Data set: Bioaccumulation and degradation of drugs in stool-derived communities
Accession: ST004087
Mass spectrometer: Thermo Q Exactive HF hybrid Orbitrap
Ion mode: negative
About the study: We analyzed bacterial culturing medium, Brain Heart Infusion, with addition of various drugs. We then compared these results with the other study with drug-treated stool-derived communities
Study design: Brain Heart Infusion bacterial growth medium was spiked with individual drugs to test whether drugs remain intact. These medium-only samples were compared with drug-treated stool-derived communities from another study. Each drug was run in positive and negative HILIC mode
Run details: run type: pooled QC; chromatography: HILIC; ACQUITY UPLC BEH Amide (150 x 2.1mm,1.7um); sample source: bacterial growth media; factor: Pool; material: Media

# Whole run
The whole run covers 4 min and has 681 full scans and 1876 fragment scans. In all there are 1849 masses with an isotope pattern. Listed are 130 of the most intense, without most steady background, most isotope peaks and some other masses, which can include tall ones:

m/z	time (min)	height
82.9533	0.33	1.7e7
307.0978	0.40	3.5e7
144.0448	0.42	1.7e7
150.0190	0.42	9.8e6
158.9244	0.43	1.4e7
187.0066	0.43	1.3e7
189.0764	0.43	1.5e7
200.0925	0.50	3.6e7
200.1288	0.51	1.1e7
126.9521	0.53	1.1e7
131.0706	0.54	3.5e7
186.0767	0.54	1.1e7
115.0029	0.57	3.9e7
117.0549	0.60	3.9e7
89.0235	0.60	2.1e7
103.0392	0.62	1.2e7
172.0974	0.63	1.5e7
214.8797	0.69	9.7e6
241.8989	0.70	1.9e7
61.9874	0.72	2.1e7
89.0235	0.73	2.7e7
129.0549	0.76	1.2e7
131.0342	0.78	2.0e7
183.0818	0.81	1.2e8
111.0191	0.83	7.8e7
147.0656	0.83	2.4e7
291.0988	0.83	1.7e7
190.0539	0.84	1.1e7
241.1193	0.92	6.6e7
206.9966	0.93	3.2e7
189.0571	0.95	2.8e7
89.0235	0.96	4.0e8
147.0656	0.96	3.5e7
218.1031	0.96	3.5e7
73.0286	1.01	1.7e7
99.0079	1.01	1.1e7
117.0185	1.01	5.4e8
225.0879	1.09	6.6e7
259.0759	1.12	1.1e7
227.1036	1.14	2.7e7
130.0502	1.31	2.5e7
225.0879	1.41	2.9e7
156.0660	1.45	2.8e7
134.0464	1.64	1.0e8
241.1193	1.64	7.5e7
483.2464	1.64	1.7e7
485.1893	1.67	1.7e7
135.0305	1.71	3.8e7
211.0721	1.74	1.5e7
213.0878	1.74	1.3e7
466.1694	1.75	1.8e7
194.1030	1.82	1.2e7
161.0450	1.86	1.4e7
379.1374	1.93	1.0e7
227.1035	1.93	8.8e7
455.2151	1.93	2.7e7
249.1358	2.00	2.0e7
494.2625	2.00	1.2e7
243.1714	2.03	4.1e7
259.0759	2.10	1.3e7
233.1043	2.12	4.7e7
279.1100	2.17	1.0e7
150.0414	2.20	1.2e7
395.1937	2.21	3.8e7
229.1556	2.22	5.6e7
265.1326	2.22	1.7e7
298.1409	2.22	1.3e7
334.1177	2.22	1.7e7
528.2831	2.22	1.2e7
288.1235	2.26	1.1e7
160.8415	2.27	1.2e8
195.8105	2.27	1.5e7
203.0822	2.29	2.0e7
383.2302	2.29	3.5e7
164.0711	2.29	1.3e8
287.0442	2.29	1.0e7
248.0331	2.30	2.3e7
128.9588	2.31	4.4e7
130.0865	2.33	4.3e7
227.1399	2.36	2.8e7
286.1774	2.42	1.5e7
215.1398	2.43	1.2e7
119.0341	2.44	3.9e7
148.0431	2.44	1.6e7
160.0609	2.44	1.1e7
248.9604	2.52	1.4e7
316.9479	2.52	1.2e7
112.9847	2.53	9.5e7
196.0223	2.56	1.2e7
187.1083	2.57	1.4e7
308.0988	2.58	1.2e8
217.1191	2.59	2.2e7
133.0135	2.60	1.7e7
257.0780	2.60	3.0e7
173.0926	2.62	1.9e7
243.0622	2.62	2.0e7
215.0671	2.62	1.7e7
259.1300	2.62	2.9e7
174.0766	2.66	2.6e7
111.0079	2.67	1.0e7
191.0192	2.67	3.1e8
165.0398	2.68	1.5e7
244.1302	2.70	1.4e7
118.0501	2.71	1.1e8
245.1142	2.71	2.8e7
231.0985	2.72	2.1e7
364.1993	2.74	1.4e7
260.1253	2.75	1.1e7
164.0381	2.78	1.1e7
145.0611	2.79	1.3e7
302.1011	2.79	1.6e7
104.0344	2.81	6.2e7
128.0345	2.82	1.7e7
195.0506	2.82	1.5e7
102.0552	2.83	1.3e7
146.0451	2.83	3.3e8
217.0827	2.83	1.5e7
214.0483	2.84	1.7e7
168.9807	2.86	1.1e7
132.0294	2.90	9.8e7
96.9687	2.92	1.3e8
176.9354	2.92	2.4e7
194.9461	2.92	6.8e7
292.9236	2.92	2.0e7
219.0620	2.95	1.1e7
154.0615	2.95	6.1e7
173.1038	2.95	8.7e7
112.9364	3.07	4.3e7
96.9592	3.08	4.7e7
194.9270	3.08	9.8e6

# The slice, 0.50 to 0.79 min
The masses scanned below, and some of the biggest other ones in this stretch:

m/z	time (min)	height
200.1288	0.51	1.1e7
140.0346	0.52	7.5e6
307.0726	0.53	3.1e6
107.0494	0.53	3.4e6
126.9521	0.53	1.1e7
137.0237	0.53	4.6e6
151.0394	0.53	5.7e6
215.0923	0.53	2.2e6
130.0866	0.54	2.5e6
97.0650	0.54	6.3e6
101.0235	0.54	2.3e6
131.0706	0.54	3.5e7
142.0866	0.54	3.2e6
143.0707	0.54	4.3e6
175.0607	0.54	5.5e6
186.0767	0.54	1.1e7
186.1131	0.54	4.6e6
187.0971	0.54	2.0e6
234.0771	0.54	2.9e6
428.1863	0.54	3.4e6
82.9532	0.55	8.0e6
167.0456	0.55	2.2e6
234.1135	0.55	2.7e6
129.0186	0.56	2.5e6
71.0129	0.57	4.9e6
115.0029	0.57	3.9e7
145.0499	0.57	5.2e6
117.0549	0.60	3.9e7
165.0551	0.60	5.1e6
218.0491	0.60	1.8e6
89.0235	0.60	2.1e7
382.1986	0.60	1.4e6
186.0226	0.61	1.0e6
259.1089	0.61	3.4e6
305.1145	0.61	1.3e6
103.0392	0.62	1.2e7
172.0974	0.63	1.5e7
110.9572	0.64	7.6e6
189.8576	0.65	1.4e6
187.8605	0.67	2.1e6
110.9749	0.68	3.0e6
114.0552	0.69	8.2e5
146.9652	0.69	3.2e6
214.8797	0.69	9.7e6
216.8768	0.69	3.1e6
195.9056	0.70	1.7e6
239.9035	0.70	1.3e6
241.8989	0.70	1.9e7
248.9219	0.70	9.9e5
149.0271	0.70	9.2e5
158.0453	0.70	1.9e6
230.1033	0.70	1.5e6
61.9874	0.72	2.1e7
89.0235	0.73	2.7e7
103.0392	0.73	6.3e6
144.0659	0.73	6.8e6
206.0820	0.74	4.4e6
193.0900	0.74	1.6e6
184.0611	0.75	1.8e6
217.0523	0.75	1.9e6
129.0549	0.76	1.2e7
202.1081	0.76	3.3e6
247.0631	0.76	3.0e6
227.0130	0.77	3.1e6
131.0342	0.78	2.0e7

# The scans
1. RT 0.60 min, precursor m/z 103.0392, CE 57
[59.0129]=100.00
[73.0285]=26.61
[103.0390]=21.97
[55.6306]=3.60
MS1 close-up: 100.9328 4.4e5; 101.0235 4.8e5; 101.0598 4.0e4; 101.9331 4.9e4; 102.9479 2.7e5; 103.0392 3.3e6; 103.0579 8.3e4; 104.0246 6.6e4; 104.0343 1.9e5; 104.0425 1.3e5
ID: Composition C4H7O3-; not identified further. (p = 1.00).
Assigned peaks: 59.0129 C2H3O2- (C2H4O lost) | 73.0285 C3H5O2- (CH2O lost) | 103.0390 precursor

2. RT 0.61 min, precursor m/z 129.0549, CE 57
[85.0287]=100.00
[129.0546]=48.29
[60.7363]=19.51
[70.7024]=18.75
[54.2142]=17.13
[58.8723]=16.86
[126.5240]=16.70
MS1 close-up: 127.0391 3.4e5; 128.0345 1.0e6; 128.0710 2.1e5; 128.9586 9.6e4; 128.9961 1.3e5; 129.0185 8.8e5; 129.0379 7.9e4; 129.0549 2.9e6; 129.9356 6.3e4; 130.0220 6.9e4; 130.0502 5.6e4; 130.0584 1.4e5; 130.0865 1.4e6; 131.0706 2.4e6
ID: Likely formula C6H10O3 ([M-H]-, ion C6H9O3-). A better scan would help confirm this. (p = 0.77).
Possible structures for C6H10O3 [M-H]- (probability): 2-Oxohexanoic acid, CCCCC(=O)C(=O)O 0.26 | 4-methyl-2-oxopentanoic acid, CC(C)CC(=O)C(=O)O 0.04 | other 0.70
Assigned peaks: 85.0287 C4H5O2- (C2H4O lost) | 129.0546 precursor

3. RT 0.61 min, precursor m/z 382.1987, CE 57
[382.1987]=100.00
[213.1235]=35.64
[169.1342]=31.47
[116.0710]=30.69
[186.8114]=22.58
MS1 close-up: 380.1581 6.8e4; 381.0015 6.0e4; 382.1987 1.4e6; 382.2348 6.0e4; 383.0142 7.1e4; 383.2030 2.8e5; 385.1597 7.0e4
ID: Likely formula C18H29N3O6 ([M-H]-, ion C18H28N3O6-). A better scan would help confirm this. (p = 0.92).
Assigned peaks: 116.0710 C5H10NO2- | 169.1342 C9H17N2O- | 213.1235 C10H17N2O3- | 382.1987 precursor

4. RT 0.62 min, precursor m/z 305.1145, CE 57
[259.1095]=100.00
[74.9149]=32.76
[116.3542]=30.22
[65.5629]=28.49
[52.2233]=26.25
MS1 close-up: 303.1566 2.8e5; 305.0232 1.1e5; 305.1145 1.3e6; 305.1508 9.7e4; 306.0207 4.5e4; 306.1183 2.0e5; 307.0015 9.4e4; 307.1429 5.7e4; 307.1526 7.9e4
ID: Composition C15H17N2O5-; not identified further. A better scan would help confirm this.

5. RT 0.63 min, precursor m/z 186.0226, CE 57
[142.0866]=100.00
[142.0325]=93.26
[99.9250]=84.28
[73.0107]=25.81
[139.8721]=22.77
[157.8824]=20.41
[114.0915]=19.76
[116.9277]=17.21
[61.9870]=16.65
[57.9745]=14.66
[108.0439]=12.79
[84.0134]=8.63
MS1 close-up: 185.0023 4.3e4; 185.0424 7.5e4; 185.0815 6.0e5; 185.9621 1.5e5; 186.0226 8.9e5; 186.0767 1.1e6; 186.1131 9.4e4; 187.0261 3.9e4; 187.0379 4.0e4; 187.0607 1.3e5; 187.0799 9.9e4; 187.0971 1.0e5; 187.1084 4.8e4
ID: Best ion formula, uncertain: C7H8NO3S-. Some main peaks are unassigned, so the spectrum may be mixed. The spectrum may be mixed.

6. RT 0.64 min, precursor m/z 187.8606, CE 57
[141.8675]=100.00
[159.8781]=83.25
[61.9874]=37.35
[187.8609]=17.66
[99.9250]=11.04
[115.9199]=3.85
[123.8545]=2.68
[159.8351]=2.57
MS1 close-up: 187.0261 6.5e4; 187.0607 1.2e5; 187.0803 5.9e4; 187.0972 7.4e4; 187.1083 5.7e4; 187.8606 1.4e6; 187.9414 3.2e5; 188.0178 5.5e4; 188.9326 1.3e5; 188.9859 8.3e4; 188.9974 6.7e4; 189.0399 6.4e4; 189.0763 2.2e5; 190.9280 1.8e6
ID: Reads as inorganic or metal-containing ion. (p = 0.80)

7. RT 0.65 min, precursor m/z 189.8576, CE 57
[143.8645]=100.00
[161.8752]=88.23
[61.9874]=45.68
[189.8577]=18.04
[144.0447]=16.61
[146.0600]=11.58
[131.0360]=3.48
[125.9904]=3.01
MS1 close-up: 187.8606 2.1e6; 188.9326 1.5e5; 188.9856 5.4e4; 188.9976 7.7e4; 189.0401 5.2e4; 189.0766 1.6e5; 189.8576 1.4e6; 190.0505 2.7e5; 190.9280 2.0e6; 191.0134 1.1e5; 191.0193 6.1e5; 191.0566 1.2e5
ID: Reads as inorganic or metal-containing ion. A better scan would help confirm this. (p = 0.78)

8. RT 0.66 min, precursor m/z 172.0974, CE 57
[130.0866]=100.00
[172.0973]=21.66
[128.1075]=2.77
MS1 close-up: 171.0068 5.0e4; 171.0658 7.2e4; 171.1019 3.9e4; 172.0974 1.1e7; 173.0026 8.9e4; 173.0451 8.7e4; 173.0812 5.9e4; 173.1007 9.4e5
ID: Tentatively N-acetyl-l-leucine, CC(=O)NC(CC(C)C)C(=O)O or a related isomer (C8H15NO3, [M-H]-). (p = 0.52). Class: Carboxylic acids and derivatives.
Assigned peaks: 130.0866 C6H12NO2- (C2H2O lost) | 172.0973 precursor

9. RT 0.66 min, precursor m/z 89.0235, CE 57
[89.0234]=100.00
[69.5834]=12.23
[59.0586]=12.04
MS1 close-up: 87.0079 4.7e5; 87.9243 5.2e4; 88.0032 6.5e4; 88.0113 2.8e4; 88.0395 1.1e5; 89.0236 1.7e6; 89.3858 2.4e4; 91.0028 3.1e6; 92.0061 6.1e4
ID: Composition C3H5O3-; not identified further. A better scan would help confirm this.

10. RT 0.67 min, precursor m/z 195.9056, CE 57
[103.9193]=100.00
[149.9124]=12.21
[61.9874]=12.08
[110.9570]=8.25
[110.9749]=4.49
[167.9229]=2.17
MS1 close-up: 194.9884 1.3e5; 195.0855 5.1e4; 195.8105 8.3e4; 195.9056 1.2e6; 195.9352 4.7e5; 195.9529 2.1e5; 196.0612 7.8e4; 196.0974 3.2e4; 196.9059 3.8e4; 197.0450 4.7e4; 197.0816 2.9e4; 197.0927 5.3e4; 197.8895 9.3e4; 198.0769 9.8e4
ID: Reads as inorganic or metal-containing ion. (p = 0.80)

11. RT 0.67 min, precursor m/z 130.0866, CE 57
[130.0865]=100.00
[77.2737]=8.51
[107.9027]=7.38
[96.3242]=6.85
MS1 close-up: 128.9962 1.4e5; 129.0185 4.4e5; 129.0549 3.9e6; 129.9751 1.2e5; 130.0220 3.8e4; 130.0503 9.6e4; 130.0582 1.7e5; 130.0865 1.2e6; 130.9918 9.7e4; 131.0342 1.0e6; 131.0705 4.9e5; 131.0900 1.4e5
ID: Best ion formula, uncertain: C6H12NO2-. A better scan would help confirm this.

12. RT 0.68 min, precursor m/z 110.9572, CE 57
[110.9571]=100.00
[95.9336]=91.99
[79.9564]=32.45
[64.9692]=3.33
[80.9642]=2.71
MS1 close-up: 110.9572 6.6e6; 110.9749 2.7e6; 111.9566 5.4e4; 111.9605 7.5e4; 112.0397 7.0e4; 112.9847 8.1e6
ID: Tentatively (sulfanylsulfonyl)methane, CS(=O)(=O)S (CH4O2S2, [M-H]-). (p = 0.53). Class: Sulfonyls.
Possible structures for CH4O2S2 [M-H]- (probability): (sulfanylsulfonyl)methane, CS(=O)(=O)S 0.53 | sulfinosulfanylmethane, CSS(=O)O 0.14 | other 0.33

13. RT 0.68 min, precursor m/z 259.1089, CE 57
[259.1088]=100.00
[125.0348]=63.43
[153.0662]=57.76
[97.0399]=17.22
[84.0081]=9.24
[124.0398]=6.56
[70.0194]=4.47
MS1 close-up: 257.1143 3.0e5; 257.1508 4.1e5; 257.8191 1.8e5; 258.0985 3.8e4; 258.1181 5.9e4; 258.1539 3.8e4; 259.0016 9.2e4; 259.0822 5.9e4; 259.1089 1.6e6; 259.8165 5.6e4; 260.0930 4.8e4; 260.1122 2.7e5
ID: Neutral formula C14H16N2O3 ([M-H]-); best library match cyclo(tyrosyl-prolyl), SMILES O=C1C(Cc2ccc(O)cc2)N=C(O)C2CCCN12.
Assigned peaks: 84.0081 C3H2NO2- | 97.0399 C4H5N2O- | 124.0398 C6H6NO2- | 125.0348 C5H5N2O2- | 153.0662 C7H9N2O2- (*C1N=C(O)C2CCCN2C1=O) | 259.1088 precursor

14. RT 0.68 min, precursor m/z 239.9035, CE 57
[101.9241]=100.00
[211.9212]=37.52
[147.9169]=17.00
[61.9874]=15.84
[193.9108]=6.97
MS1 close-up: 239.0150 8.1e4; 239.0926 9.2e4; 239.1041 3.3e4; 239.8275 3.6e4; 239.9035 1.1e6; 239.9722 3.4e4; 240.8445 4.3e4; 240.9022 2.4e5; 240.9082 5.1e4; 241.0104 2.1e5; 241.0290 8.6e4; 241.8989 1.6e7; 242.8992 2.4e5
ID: Reads as inorganic or metal-containing ion. (p = 0.80)

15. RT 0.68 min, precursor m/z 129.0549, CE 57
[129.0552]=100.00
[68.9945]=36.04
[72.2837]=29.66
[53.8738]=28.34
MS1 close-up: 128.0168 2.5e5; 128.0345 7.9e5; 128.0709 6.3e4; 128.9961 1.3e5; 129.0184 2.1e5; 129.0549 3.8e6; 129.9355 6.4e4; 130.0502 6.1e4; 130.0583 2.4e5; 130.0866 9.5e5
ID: Composition C6H9O3-; not identified further. A better scan would help confirm this.

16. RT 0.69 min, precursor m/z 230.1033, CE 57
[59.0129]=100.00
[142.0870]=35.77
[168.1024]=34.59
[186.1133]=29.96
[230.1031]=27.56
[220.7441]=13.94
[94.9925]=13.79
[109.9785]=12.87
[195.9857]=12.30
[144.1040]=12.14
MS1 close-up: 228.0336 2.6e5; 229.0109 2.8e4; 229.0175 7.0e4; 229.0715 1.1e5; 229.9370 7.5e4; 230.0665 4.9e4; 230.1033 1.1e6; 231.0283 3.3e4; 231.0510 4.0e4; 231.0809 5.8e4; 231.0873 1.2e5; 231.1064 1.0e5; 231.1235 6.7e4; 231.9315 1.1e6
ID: Likely formula C10H17NO5 ([M-H]-, ion C10H16NO5-). (p = 0.88).
Assigned peaks: 59.0129 C2H3O2- | 142.0870 C7H12NO2- (C3H4O3 lost) | 168.1024 C9H14NO2- (CH2O3 lost) | 186.1133 C9H16NO3- (CO2 lost) | 230.1031 precursor

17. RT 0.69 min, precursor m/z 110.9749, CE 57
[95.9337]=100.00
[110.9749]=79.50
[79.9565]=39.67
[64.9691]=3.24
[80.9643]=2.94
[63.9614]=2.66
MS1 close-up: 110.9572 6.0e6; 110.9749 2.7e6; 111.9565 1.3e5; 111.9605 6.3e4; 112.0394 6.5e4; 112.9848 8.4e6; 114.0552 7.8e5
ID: Reads as inorganic or metal-containing ion. (p = 0.80) The spectrum may be mixed.

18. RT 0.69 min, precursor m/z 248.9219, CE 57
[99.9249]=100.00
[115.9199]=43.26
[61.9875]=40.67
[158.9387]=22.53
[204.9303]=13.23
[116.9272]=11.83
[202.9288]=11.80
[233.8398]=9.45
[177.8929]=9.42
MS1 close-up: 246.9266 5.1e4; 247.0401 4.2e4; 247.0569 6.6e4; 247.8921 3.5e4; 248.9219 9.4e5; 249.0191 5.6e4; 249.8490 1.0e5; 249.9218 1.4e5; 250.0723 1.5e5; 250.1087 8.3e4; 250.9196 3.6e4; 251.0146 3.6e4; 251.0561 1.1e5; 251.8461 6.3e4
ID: Reads as inorganic or metal-containing ion. (p = 0.80)

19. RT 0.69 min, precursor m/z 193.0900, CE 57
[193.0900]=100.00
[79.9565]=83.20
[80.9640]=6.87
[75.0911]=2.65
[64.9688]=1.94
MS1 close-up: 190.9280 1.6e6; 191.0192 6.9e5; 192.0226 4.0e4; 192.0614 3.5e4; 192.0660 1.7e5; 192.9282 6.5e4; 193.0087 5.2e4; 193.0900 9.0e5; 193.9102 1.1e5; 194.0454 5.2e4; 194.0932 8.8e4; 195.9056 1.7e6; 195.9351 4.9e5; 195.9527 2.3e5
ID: Tentatively octane-1-sulfonic acid, CCCCCCCCS(=O)(=O)O (C8H18O3S, [M-H]-). (p = 0.63). Class: Organic sulfonic acids and derivatives. A better scan would help confirm this.
Possible structures for C8H18O3S [M-H]- (probability): octane-1-sulfonic acid, CCCCCCCCS(=O)(=O)O 0.63 | other 0.37
Assigned peaks: 80.9640 HO3S- | 193.0900 precursor

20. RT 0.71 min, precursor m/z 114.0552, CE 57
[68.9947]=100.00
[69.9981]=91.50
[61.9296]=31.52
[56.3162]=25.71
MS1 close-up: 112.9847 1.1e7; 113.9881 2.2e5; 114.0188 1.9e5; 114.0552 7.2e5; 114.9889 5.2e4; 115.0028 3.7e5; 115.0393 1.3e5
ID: Best ion formula, uncertain: C5H8NO2-. A better scan would help confirm this. Some main peaks are unassigned, so the spectrum may be mixed.

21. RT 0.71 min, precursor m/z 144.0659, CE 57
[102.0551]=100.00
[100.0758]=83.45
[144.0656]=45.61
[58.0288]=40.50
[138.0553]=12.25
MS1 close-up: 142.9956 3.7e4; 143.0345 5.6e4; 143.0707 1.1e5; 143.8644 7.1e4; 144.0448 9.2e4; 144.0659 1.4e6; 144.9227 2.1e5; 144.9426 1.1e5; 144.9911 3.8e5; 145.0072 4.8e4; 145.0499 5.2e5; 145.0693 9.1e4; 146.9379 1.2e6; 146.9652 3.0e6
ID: Likely 4-acetamidobutanoate, CC(=O)NCCCC(=O)O (C6H11NO3, [M-H]-). (p = 0.88). Class: Carboxylic acids and derivatives.
Possible structures for C6H11NO3 [M-H]- (probability): 4-acetamidobutanoate, CC(=O)NCCCC(=O)O 0.88 | other 0.12
Assigned peaks: 58.0288 C2H4NO- (C4H6O2 lost) | 100.0758 C5H10NO- (CO2 lost) | 102.0551 C4H8NO2- (C2H2O lost) | 144.0656 precursor

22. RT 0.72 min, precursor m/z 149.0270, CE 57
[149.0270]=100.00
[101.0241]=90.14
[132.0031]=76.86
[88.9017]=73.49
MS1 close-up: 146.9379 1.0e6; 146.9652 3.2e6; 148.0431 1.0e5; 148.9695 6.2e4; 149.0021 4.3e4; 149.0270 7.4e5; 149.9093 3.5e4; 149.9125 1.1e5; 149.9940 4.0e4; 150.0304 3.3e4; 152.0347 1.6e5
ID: Best ion formula, uncertain: C5H9O3S-.

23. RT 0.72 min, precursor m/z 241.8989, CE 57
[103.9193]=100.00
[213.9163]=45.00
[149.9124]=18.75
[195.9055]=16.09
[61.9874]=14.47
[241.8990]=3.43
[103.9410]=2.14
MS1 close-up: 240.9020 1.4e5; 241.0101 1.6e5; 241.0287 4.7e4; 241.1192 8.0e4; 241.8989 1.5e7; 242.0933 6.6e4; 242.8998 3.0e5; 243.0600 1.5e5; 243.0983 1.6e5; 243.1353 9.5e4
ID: Reads as inorganic or metal-containing ion. (p = 0.80)

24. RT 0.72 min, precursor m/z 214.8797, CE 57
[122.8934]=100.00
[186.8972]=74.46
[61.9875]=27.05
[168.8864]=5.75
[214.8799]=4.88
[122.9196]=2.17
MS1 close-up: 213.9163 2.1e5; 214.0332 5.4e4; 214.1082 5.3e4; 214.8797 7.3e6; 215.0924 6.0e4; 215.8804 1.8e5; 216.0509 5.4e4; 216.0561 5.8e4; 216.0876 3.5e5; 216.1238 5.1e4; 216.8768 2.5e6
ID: Reads as inorganic or metal-containing ion. (p = 0.80)

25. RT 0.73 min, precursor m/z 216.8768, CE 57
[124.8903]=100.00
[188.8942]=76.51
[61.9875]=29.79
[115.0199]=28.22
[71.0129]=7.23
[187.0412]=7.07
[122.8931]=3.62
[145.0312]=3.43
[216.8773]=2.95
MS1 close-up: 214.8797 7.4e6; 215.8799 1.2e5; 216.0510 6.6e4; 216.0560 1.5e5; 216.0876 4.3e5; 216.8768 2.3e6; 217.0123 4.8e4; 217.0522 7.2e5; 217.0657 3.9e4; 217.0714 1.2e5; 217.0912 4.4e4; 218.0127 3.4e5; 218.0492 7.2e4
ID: Reads as inorganic or metal-containing ion. (p = 0.80)

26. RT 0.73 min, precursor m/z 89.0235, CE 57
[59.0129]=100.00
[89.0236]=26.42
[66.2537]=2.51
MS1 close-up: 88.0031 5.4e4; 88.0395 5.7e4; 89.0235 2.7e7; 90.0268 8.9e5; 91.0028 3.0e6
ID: Likely formula C3H6O3 ([M-H]-, ion C3H5O3-). A better scan would help confirm this. (p = 0.74).
Possible structures for C3H6O3 [M-H]- (probability): 3-hydroxypropionic acid, O=C(O)CCO 0.05 | Methoxyacetic acid, COCC(=O)O 0.03 | 3-(hydroxymethyl)oxiran-2-ol, OCC1OC1O 0.03 | other 0.89
Assigned peaks: 59.0129 C2H3O2- (CH2O lost) | 89.0236 precursor

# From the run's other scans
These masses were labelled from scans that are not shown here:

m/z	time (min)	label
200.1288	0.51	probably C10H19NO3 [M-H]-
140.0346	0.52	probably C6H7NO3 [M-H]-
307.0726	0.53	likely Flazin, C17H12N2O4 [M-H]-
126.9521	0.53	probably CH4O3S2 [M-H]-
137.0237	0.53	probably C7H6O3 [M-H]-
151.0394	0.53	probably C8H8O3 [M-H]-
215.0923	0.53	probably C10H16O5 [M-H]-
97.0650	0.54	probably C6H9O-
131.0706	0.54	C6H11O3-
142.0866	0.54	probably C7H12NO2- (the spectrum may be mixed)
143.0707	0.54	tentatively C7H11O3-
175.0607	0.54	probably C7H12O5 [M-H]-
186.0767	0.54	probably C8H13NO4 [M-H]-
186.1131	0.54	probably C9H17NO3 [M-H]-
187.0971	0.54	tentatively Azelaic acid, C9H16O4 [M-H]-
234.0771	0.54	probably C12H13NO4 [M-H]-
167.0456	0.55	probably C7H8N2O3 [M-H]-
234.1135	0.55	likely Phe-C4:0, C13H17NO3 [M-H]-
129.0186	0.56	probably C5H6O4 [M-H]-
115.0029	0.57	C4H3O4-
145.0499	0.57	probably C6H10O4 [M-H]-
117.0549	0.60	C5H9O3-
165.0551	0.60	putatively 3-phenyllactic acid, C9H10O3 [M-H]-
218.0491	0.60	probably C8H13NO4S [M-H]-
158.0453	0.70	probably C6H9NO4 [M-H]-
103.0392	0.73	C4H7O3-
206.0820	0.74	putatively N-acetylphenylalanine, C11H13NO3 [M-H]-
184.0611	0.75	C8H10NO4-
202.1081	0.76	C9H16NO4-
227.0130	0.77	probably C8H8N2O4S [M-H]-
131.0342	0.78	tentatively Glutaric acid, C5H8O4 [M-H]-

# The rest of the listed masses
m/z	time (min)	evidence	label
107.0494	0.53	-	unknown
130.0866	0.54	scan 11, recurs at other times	tentatively C6H12NO2- (perhaps background, or a peak's tail)
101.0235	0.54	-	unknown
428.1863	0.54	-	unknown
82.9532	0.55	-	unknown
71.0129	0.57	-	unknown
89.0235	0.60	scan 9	probably C3H5O3-
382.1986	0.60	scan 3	probably C18H29N3O6 [M-H]-
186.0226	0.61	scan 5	tentatively C7H8NO3S- (the spectrum may be mixed)
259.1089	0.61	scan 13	putatively cyclo(tyrosyl-prolyl), C14H16N2O3 [M-H]-
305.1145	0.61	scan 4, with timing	probably [M+HCOO]- of the molecule that gives 259.1089 (putatively cyclo(tyrosyl-prolyl))
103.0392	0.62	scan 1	C4H7O3-
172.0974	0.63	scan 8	tentatively N-acetyl-l-leucine or an isomer, C8H15NO3 [M-H]-
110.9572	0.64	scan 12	tentatively (sulfanylsulfonyl)methane, CH4O2S2 [M-H]-
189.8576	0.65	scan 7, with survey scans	probably an isotope peak of 187.8605
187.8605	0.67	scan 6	probably an inorganic or metal-containing ion
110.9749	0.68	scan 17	probably an inorganic or metal-containing ion
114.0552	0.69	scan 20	tentatively C5H8NO2- (the spectrum may be mixed)
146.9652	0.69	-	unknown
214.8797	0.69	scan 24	probably an inorganic or metal-containing ion
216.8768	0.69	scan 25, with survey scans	probably an isotope peak of 214.8797
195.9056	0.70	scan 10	probably an inorganic or metal-containing ion
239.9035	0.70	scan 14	probably an inorganic or metal-containing ion
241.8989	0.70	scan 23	probably an inorganic or metal-containing ion
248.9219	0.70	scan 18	probably an inorganic or metal-containing ion
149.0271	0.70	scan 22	tentatively C5H9O3S-
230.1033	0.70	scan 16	probably C10H17NO5 [M-H]-
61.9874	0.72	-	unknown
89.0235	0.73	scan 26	probably C3H6O3 [M-H]-
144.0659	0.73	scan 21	likely 4-acetamidobutanoate, C6H11NO3 [M-H]-
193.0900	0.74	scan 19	tentatively octane-1-sulfonic acid, C8H18O3S [M-H]-, usually a lab contaminant
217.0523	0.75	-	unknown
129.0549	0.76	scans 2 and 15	probably C6H10O3 [M-H]-
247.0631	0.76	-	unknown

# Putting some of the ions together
- At 0.61 min, 2 masses probably come from one molecule, putatively cyclo(tyrosyl-prolyl) (C14H16N2O3): 259.1089 [M-H]- and 305.1145 [M+HCOO]-.